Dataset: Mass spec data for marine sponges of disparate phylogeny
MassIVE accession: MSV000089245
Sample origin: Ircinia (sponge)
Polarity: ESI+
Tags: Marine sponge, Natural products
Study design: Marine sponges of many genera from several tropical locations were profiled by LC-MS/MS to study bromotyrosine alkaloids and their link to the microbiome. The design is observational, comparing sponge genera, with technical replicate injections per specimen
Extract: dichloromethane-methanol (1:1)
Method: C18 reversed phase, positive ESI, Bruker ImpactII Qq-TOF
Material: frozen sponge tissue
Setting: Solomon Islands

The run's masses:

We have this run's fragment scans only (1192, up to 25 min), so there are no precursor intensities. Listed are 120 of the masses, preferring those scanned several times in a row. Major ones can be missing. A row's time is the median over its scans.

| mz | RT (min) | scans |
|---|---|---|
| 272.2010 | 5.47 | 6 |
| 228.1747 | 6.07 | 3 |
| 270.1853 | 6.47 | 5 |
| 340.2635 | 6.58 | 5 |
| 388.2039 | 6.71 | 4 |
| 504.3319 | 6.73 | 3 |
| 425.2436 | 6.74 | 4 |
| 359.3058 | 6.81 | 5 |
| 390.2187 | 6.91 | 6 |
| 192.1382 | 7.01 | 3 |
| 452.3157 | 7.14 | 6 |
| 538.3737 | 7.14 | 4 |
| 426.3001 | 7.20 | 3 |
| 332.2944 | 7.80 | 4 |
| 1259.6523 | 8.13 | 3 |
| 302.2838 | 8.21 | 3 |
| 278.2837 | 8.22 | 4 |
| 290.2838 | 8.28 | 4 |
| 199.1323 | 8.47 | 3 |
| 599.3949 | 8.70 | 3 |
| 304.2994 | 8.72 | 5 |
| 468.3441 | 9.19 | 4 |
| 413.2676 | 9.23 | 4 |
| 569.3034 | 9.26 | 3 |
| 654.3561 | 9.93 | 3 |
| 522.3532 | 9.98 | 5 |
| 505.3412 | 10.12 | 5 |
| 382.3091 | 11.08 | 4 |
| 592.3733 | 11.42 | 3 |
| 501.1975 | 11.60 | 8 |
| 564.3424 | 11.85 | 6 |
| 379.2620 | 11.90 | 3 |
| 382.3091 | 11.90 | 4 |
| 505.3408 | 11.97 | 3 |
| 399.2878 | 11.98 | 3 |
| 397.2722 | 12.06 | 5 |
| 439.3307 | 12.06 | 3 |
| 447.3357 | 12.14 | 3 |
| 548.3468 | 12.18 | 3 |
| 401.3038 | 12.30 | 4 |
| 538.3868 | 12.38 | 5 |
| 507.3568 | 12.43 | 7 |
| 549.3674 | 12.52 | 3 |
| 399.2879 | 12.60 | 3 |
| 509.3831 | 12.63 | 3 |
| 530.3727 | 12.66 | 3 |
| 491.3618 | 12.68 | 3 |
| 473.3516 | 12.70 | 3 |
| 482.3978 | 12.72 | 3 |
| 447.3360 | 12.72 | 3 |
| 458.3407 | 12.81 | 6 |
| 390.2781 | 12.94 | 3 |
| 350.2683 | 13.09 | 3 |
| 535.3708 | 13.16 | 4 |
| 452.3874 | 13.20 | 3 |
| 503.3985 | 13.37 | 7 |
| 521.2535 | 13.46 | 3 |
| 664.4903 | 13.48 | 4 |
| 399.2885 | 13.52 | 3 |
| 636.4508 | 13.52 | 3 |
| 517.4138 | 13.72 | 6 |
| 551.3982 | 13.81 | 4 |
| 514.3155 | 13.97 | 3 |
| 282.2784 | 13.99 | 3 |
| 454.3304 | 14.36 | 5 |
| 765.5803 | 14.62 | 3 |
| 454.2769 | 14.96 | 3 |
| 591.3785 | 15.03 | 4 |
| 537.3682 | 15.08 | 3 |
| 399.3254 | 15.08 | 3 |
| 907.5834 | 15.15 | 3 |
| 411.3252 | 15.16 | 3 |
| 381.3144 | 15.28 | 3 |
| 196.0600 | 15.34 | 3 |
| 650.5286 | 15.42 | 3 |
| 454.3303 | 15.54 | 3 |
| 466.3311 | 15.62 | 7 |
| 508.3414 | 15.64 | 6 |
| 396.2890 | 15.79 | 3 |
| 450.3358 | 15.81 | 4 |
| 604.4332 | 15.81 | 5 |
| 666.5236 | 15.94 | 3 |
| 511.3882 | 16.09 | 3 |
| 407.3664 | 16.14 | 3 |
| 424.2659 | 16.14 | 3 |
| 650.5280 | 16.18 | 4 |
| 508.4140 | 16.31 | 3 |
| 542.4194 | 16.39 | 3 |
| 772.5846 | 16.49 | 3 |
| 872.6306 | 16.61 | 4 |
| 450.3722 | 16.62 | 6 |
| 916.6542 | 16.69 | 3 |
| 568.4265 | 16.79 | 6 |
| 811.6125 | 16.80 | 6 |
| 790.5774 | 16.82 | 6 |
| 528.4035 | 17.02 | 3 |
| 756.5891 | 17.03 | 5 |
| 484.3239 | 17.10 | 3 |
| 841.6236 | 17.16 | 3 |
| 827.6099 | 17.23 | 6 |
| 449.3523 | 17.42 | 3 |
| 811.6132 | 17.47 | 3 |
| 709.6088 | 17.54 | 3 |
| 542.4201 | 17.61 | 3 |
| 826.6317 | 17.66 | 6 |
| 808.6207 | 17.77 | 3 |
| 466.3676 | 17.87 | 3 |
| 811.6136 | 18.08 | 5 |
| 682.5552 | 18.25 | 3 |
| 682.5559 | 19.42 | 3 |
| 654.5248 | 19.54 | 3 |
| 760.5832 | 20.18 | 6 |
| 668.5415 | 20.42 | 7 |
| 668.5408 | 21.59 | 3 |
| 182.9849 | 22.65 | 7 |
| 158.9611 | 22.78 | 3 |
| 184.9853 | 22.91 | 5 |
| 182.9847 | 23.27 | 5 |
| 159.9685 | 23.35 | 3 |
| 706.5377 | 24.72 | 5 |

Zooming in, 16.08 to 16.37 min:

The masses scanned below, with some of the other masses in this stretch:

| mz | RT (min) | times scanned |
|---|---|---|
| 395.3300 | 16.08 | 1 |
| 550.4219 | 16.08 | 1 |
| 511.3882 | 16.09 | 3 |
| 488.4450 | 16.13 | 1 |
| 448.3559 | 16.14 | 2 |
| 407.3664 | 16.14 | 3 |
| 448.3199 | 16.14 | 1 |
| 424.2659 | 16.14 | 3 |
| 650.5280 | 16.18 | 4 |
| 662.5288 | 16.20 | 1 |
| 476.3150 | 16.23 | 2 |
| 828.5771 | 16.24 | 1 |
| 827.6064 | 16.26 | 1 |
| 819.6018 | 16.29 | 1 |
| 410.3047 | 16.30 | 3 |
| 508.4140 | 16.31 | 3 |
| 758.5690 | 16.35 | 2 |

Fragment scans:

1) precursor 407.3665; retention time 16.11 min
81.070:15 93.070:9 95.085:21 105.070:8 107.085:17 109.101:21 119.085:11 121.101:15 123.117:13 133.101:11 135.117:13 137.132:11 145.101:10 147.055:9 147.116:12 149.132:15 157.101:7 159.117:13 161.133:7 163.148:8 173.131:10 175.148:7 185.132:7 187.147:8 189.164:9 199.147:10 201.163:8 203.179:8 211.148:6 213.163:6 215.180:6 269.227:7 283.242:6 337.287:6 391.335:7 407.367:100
The ion is C30H47+.
Peaks: m/z 407.367 C30H47+ (precursor) | m/z 391.335 C29H43+ | m/z 337.287 C25H37+ | m/z 283.242 C21H31+ | m/z 269.227 C20H29+ | m/z 215.180 C16H23+ | m/z 213.163 C16H21+ | m/z 211.148 C16H19+ | m/z 203.179 C15H23+ | m/z 201.163 C15H21+ | m/z 199.147 C15H19+ | m/z 189.164 C14H21+ | m/z 187.147 C14H19+ | m/z 185.132 C14H17+ | m/z 175.148 C13H19+ | m/z 173.131 C13H17+ | m/z 163.148 C12H19+ | m/z 161.133 C12H17+ | m/z 159.117 C12H15+ | m/z 157.101 C12H13+ | m/z 149.132 C11H17+ | m/z 147.116 C11H15+ | m/z 145.101 C11H13+ | m/z 137.132 C10H17+ | m/z 135.117 C10H15+ | m/z 133.101 C10H13+ | m/z 123.117 C9H15+ | m/z 121.101 C9H13+ | m/z 119.085 C9H11+ | m/z 109.101 C8H13+ | m/z 107.085 C8H11+ | m/z 105.070 C8H9+ | m/z 95.085 C7H11+ | m/z 93.070 C7H9+ | m/z 81.070 C6H9+

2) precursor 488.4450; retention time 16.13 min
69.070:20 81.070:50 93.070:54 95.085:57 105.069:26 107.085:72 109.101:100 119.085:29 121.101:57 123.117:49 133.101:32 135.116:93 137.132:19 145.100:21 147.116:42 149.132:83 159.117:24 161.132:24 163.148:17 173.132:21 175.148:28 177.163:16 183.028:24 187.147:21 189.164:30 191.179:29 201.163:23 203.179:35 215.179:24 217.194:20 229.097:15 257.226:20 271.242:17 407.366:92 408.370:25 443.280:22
Likely formula C32H54O2 ([M+NH4]+, ion C32H58NO2+).
Peaks: m/z 407.366 C30H47+ | m/z 271.242 C20H31+ | m/z 257.226 C19H29+ | m/z 217.194 C16H25+ | m/z 215.179 C16H23+ | m/z 203.179 C15H23+ | m/z 201.163 C15H21+ | m/z 191.179 C14H23+ | m/z 189.164 C14H21+ | m/z 187.147 C14H19+ | m/z 177.163 C13H21+ | m/z 175.148 C13H19+ | m/z 173.132 C13H17+ | m/z 163.148 C12H19+ | m/z 161.132 C12H17+ | m/z 159.117 C12H15+ | m/z 149.132 C11H17+ | m/z 147.116 C11H15+ | m/z 145.100 C11H13+ | m/z 137.132 C10H17+ | m/z 135.116 C10H15+ | m/z 133.101 C10H13+ | m/z 123.117 C9H15+ | m/z 121.101 C9H13+ | m/z 119.085 C9H11+ | m/z 109.101 C8H13+ | m/z 107.085 C8H11+ | m/z 105.069 C8H9+ | m/z 95.085 C7H11+ | m/z 93.070 C7H9+ | m/z 81.070 C6H9+ | m/z 69.070 C5H9+

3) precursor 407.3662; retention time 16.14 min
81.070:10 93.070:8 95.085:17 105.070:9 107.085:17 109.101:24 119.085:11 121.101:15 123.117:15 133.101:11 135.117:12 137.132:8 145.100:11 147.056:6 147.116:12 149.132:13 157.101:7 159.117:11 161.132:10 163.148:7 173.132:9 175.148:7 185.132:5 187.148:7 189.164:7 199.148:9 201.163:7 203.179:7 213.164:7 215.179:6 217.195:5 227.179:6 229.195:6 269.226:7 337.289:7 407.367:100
The ion is C30H47+.
Peaks: m/z 407.367 C30H47+ (precursor) | m/z 337.289 C25H37+ | m/z 269.226 C20H29+ | m/z 229.195 C17H25+ | m/z 227.179 C17H23+ | m/z 217.195 C16H25+ | m/z 215.179 C16H23+ | m/z 213.164 C16H21+ | m/z 203.179 C15H23+ | m/z 201.163 C15H21+ | m/z 199.148 C15H19+ | m/z 189.164 C14H21+ | m/z 187.148 C14H19+ | m/z 185.132 C14H17+ | m/z 175.148 C13H19+ | m/z 173.132 C13H17+ | m/z 163.148 C12H19+ | m/z 161.132 C12H17+ | m/z 159.117 C12H15+ | m/z 157.101 C12H13+ | m/z 149.132 C11H17+ | m/z 147.116 C11H15+ | m/z 145.100 C11H13+ | m/z 137.132 C10H17+ | m/z 135.117 C10H15+ | m/z 133.101 C10H13+ | m/z 123.117 C9H15+ | m/z 121.101 C9H13+ | m/z 119.085 C9H11+ | m/z 109.101 C8H13+ | m/z 107.085 C8H11+ | m/z 105.070 C8H9+ | m/z 95.085 C7H11+ | m/z 93.070 C7H9+ | m/z 81.070 C6H9+

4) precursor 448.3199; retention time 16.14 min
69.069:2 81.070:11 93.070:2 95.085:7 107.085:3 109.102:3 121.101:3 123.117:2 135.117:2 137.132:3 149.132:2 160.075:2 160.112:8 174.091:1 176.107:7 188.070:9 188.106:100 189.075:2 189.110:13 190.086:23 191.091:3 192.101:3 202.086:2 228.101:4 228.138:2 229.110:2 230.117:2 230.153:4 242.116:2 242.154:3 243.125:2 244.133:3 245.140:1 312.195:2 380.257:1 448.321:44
Best ion formula, uncertain: C30H42NO2+.
Peaks: m/z 448.321 C30H42NO2+ (precursor) | m/z 230.153 C15H20NO+ | m/z 190.086 C11H12NO2+ | m/z 188.106 C12H14NO+ | m/z 188.070 C11H10NO2+ | m/z 176.107 C11H14NO+ | m/z 160.112 C11H14N+ | m/z 95.085 C7H11+ | m/z 81.070 C6H9+
Ranked candidates for C30H41NO2 [M+H]+: CC(=O)C1CCC2(C)C1CCC1C3(C)CC(=Cc4ccccn4)C(=O)C(C)(C)C3CCC12C (0.05) | CC(=O)C1CCC2(C)C1CCC1C3(C)CC(=Cc4cccnc4)C(=O)C(C)(C)C3CCC12C (0.04) | CC(=O)C1CCC2(C)C1CCC1C3(C)CC(=Cc4ccncc4)C(=O)C(C)(C)C3CCC12C (0.03) | none of these (0.88)

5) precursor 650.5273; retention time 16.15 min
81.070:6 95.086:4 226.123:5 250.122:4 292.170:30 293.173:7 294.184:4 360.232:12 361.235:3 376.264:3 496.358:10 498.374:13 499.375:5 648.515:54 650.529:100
Best ion formula, uncertain: C41H73NNaOS+.
Peaks: m/z 650.529 C41H73NNaOS+ (precursor) | m/z 496.358 C30H51NNaOS+ | m/z 360.232 C20H35NNaOS+ | m/z 226.123 C10H21NNaOS+ | m/z 95.086 C7H11+ | m/z 81.070 C6H9+

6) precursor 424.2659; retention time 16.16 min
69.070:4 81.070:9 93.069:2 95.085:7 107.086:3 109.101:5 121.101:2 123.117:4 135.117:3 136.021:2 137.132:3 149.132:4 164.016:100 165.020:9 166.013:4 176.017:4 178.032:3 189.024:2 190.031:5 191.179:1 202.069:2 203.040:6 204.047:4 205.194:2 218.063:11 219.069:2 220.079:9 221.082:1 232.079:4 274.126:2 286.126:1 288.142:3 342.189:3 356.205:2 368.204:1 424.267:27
Likely formula C27H37NOS ([M+H]+, ion C27H38NOS+). Likely class: Prenol lipids.
Peaks: m/z 424.267 C27H38NOS+ (precursor) | m/z 232.079 C13H14NOS+ | m/z 220.079 C12H14NOS+ | m/z 218.063 C12H12NOS+ | m/z 204.047 C11H10NOS+ | m/z 190.031 C10H8NOS+ | m/z 176.017 C9H6NOS+ | m/z 164.016 C8H6NOS+ | m/z 149.132 C11H17+ | m/z 123.117 C9H15+ | m/z 109.101 C8H13+ | m/z 95.085 C7H11+ | m/z 81.070 C6H9+

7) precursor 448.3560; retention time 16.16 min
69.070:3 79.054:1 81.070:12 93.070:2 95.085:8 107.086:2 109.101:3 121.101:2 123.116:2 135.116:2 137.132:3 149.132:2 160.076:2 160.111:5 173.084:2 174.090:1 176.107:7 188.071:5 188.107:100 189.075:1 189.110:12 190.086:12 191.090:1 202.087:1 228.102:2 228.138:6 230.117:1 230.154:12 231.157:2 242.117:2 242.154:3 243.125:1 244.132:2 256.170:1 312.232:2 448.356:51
Formula candidates: C31H46NO+ 0.53. If right, neutral C31H45NO, [M+H]+. Under C31H46NO+: peaks explained: 230.154 C15H20NO+, 228.138 C15H18NO+, 188.107 C12H14NO+, 176.107 C11H14NO+, 160.111 C11H14N+, 95.085 C7H11+, 81.070 C6H9+.

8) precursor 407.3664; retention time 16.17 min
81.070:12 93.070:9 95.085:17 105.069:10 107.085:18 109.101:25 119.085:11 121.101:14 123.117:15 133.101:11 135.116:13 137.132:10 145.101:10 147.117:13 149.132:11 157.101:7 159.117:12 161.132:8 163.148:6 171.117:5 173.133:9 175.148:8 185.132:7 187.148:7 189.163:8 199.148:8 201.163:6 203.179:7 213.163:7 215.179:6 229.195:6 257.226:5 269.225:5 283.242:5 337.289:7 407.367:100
The ion is C30H47+.
Peaks: m/z 407.367 C30H47+ (precursor) | m/z 337.289 C25H37+ | m/z 283.242 C21H31+ | m/z 269.225 C20H29+ | m/z 257.226 C19H29+ | m/z 229.195 C17H25+ | m/z 215.179 C16H23+ | m/z 213.163 C16H21+ | m/z 203.179 C15H23+ | m/z 201.163 C15H21+ | m/z 199.148 C15H19+ | m/z 189.163 C14H21+ | m/z 187.148 C14H19+ | m/z 185.132 C14H17+ | m/z 175.148 C13H19+ | m/z 173.133 C13H17+ | m/z 171.117 C13H15+ | m/z 163.148 C12H19+ | m/z 161.132 C12H17+ | m/z 159.117 C12H15+ | m/z 157.101 C12H13+ | m/z 149.132 C11H17+ | m/z 147.117 C11H15+ | m/z 145.101 C11H13+ | m/z 137.132 C10H17+ | m/z 135.116 C10H15+ | m/z 133.101 C10H13+ | m/z 123.117 C9H15+ | m/z 121.101 C9H13+ | m/z 119.085 C9H11+ | m/z 109.101 C8H13+ | m/z 107.085 C8H11+ | m/z 105.069 C8H9+ | m/z 95.085 C7H11+ | m/z 93.070 C7H9+ | m/z 81.070 C6H9+

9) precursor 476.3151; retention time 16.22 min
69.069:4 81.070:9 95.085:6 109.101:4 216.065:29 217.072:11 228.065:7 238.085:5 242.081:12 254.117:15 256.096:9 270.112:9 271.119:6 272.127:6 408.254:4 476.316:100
Likely formula C31H41NO3 ([M+H]+, ion C31H42NO3+).
Peaks: m/z 476.316 C31H42NO3+ (precursor) | m/z 408.254 C26H34NO3+ | m/z 272.127 C16H18NO3+ | m/z 271.119 C16H17NO3+• | m/z 270.112 C16H16NO3+ | m/z 256.096 C15H14NO3+ | m/z 254.117 C16H16NO2+ | m/z 242.081 C14H12NO3+ | m/z 238.085 C15H12NO2+ | m/z 228.065 C13H10NO3+ | m/z 217.072 C12H11NO3+• | m/z 216.065 C12H10NO3+ | m/z 109.101 C8H13+ | m/z 95.085 C7H11+ | m/z 81.070 C6H9+ | m/z 69.069 C5H9+

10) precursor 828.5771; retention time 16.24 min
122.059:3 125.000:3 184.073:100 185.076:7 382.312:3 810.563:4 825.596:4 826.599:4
Best ion formula, uncertain: C45H83NO10P+.
Peaks: m/z 184.073 C5H15NO4P+

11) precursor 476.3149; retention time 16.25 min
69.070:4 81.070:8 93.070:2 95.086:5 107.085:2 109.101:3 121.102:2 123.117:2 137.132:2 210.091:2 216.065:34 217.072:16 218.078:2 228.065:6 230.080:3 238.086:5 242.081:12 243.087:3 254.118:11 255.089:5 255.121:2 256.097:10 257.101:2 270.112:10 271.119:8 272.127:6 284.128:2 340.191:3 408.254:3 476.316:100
Likely formula C31H41NO3 ([M+H]+, ion C31H42NO3+).
Peaks: m/z 476.316 C31H42NO3+ (precursor) | m/z 408.254 C26H34NO3+ | m/z 340.191 C21H26NO3+ | m/z 284.128 C17H18NO3+ | m/z 272.127 C16H18NO3+ | m/z 271.119 C16H17NO3+• | m/z 270.112 C16H16NO3+ | m/z 256.097 C15H14NO3+ | m/z 255.089 C15H13NO3+• | m/z 254.118 C16H16NO2+ | m/z 242.081 C14H12NO3+ | m/z 238.086 C15H12NO2+ | m/z 230.080 C13H12NO3+ | m/z 228.065 C13H10NO3+ | m/z 216.065 C12H10NO3+ | m/z 210.091 C14H12NO+ | m/z 137.132 C10H17+ | m/z 123.117 C9H15+ | m/z 121.102 C9H13+ | m/z 109.101 C8H13+ | m/z 107.085 C8H11+ | m/z 95.086 C7H11+ | m/z 93.070 C7H9+ | m/z 81.070 C6H9+ | m/z 69.070 C5H9+

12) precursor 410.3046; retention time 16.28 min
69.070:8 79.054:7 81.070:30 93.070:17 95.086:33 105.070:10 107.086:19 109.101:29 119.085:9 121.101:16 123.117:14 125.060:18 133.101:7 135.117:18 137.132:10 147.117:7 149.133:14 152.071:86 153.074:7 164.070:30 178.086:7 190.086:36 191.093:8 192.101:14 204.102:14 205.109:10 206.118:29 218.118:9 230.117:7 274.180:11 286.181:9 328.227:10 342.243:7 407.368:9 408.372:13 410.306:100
Likely formula C27H39NO2 ([M+H]+, ion C27H40NO2+). Likely class: Prenol lipids.
Peaks: m/z 410.306 C27H40NO2+ (precursor) | m/z 328.227 C21H30NO2+ | m/z 274.180 C17H24NO2+ | m/z 230.117 C14H16NO2+ | m/z 218.118 C13H16NO2+ | m/z 206.118 C12H16NO2+ | m/z 205.109 C12H15NO2+• | m/z 204.102 C12H14NO2+ | m/z 192.101 C11H14NO2+ | m/z 190.086 C11H12NO2+ | m/z 178.086 C10H12NO2+ | m/z 164.070 C9H10NO2+ | m/z 152.071 C8H10NO2+ | m/z 149.133 C11H17+ | m/z 147.117 C11H15+ | m/z 137.132 C10H17+ | m/z 135.117 C10H15+ | m/z 133.101 C10H13+ | m/z 125.060 C7H9O2+ | m/z 123.117 C9H15+ | m/z 121.101 C9H13+ | m/z 119.085 C9H11+ | m/z 109.101 C8H13+ | m/z 107.086 C8H11+ | m/z 105.070 C8H9+ | m/z 95.086 C7H11+ | m/z 93.070 C7H9+ | m/z 81.070 C6H9+ | m/z 79.054 C6H7+ | m/z 69.070 C5H9+

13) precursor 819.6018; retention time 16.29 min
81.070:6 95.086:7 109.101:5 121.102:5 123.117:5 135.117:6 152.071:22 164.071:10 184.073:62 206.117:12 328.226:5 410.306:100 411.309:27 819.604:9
Appears at about the same time as scan 12, and together they fit one molecule, C27H39NO2, as [M+H]+ there and [2M+H]+ here. From this scan alone: Possibly a dimer of the ion at 410.306. Low-mass fragments fit 109.101 C8H13+, 95.086 C7H11+, 81.070 C6H9+.

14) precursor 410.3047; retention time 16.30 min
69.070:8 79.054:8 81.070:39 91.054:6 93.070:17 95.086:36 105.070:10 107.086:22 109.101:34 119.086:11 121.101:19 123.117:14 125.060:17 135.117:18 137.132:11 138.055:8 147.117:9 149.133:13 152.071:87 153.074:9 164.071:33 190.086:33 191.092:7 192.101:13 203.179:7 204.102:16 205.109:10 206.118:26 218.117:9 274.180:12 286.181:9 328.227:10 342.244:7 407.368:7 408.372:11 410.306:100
Likely formula C27H39NO2 ([M+H]+, ion C27H40NO2+). Likely class: Prenol lipids.
Peaks: m/z 410.306 C27H40NO2+ (precursor) | m/z 328.227 C21H30NO2+ | m/z 274.180 C17H24NO2+ | m/z 218.117 C13H16NO2+ | m/z 206.118 C12H16NO2+ | m/z 205.109 C12H15NO2+• | m/z 204.102 C12H14NO2+ | m/z 203.179 C15H23+ | m/z 192.101 C11H14NO2+ | m/z 190.086 C11H12NO2+ | m/z 164.071 C9H10NO2+ | m/z 152.071 C8H10NO2+ | m/z 149.133 C11H17+ | m/z 147.117 C11H15+ | m/z 138.055 C7H8NO2+ | m/z 137.132 C10H17+ | m/z 135.117 C10H15+ | m/z 125.060 C7H9O2+ | m/z 123.117 C9H15+ | m/z 121.101 C9H13+ | m/z 119.086 C9H11+ | m/z 109.101 C8H13+ | m/z 107.086 C8H11+ | m/z 105.070 C8H9+ | m/z 95.086 C7H11+ | m/z 93.070 C7H9+ | m/z 91.054 C7H7+ | m/z 81.070 C6H9+ | m/z 79.054 C6H7+ | m/z 69.070 C5H9+

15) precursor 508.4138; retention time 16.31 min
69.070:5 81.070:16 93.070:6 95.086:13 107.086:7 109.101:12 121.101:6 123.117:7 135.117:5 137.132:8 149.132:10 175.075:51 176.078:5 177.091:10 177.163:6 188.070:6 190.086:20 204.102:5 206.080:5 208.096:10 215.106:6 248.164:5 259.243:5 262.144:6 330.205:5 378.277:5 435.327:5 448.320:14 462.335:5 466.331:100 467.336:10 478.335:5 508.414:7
Low-mass fragments fit 149.132 C11H17+, 137.132 C10H17+, 123.117 C9H15+, 121.101 C9H13+, 109.101 C8H13+, 107.086 C8H11+, 95.086 C7H11+, 93.070 C7H9+, 81.070 C6H9+, 69.070 C5H9+.

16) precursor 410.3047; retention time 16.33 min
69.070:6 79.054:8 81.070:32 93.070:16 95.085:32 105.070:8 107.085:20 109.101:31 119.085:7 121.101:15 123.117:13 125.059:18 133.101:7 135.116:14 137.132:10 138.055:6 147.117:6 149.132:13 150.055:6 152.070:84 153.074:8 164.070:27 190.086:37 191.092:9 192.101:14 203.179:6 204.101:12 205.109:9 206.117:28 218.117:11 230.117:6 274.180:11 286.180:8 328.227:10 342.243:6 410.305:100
The ion is C27H40NO2+. Likely class: Prenol lipids.
Peaks: m/z 410.305 C27H40NO2+ (precursor) | m/z 328.227 C21H30NO2+ | m/z 286.180 C18H24NO2+ | m/z 274.180 C17H24NO2+ | m/z 230.117 C14H16NO2+ | m/z 218.117 C13H16NO2+ | m/z 206.117 C12H16NO2+ | m/z 205.109 C12H15NO2+• | m/z 204.101 C12H14NO2+ | m/z 203.179 C15H23+ | m/z 192.101 C11H14NO2+ | m/z 190.086 C11H12NO2+ | m/z 164.070 C9H10NO2+ | m/z 152.070 C8H10NO2+ | m/z 150.055 C8H8NO2+ | m/z 149.132 C11H17+ | m/z 147.117 C11H15+ | m/z 138.055 C7H8NO2+ | m/z 137.132 C10H17+ | m/z 135.116 C10H15+ | m/z 133.101 C10H13+ | m/z 125.059 C7H9O2+ | m/z 123.117 C9H15+ | m/z 121.101 C9H13+ | m/z 119.085 C9H11+ | m/z 109.101 C8H13+ | m/z 107.085 C8H11+ | m/z 105.070 C8H9+ | m/z 95.085 C7H11+ | m/z 93.070 C7H9+ | m/z 81.070 C6H9+ | m/z 79.054 C6H7+ | m/z 69.070 C5H9+

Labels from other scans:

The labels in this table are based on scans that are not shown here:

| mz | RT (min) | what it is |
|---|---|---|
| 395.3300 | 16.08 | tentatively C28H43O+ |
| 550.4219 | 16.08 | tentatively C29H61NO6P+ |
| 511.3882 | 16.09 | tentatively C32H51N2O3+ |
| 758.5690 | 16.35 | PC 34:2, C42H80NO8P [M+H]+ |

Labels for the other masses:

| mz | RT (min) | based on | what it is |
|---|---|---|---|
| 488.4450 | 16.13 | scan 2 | probably C32H54O2 [M+NH4]+ |
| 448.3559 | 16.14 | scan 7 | unassigned |
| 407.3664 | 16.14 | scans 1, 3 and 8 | C30H47+ |
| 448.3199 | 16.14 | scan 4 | tentatively C30H42NO2+ |
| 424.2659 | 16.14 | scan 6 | probably C27H37NOS [M+H]+ |
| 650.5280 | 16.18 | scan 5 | tentatively C41H73NNaOS+ |
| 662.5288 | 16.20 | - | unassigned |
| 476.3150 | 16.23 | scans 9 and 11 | probably C31H41NO3 [M+H]+ |
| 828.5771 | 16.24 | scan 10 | tentatively C45H83NO10P+ |
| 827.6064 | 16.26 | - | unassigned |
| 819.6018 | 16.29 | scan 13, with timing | probably [2M+H]+ of the molecule that gives 410.3047 (C27H39NO2) |
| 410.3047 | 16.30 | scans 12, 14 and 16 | probably C27H39NO2 [M+H]+ |
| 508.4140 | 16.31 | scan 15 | unassigned |

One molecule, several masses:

- At 16.30 min, 2 masses probably come from one molecule, C27H39NO2: 410.3047 [M+H]+ and 819.6018 [2M+H]+.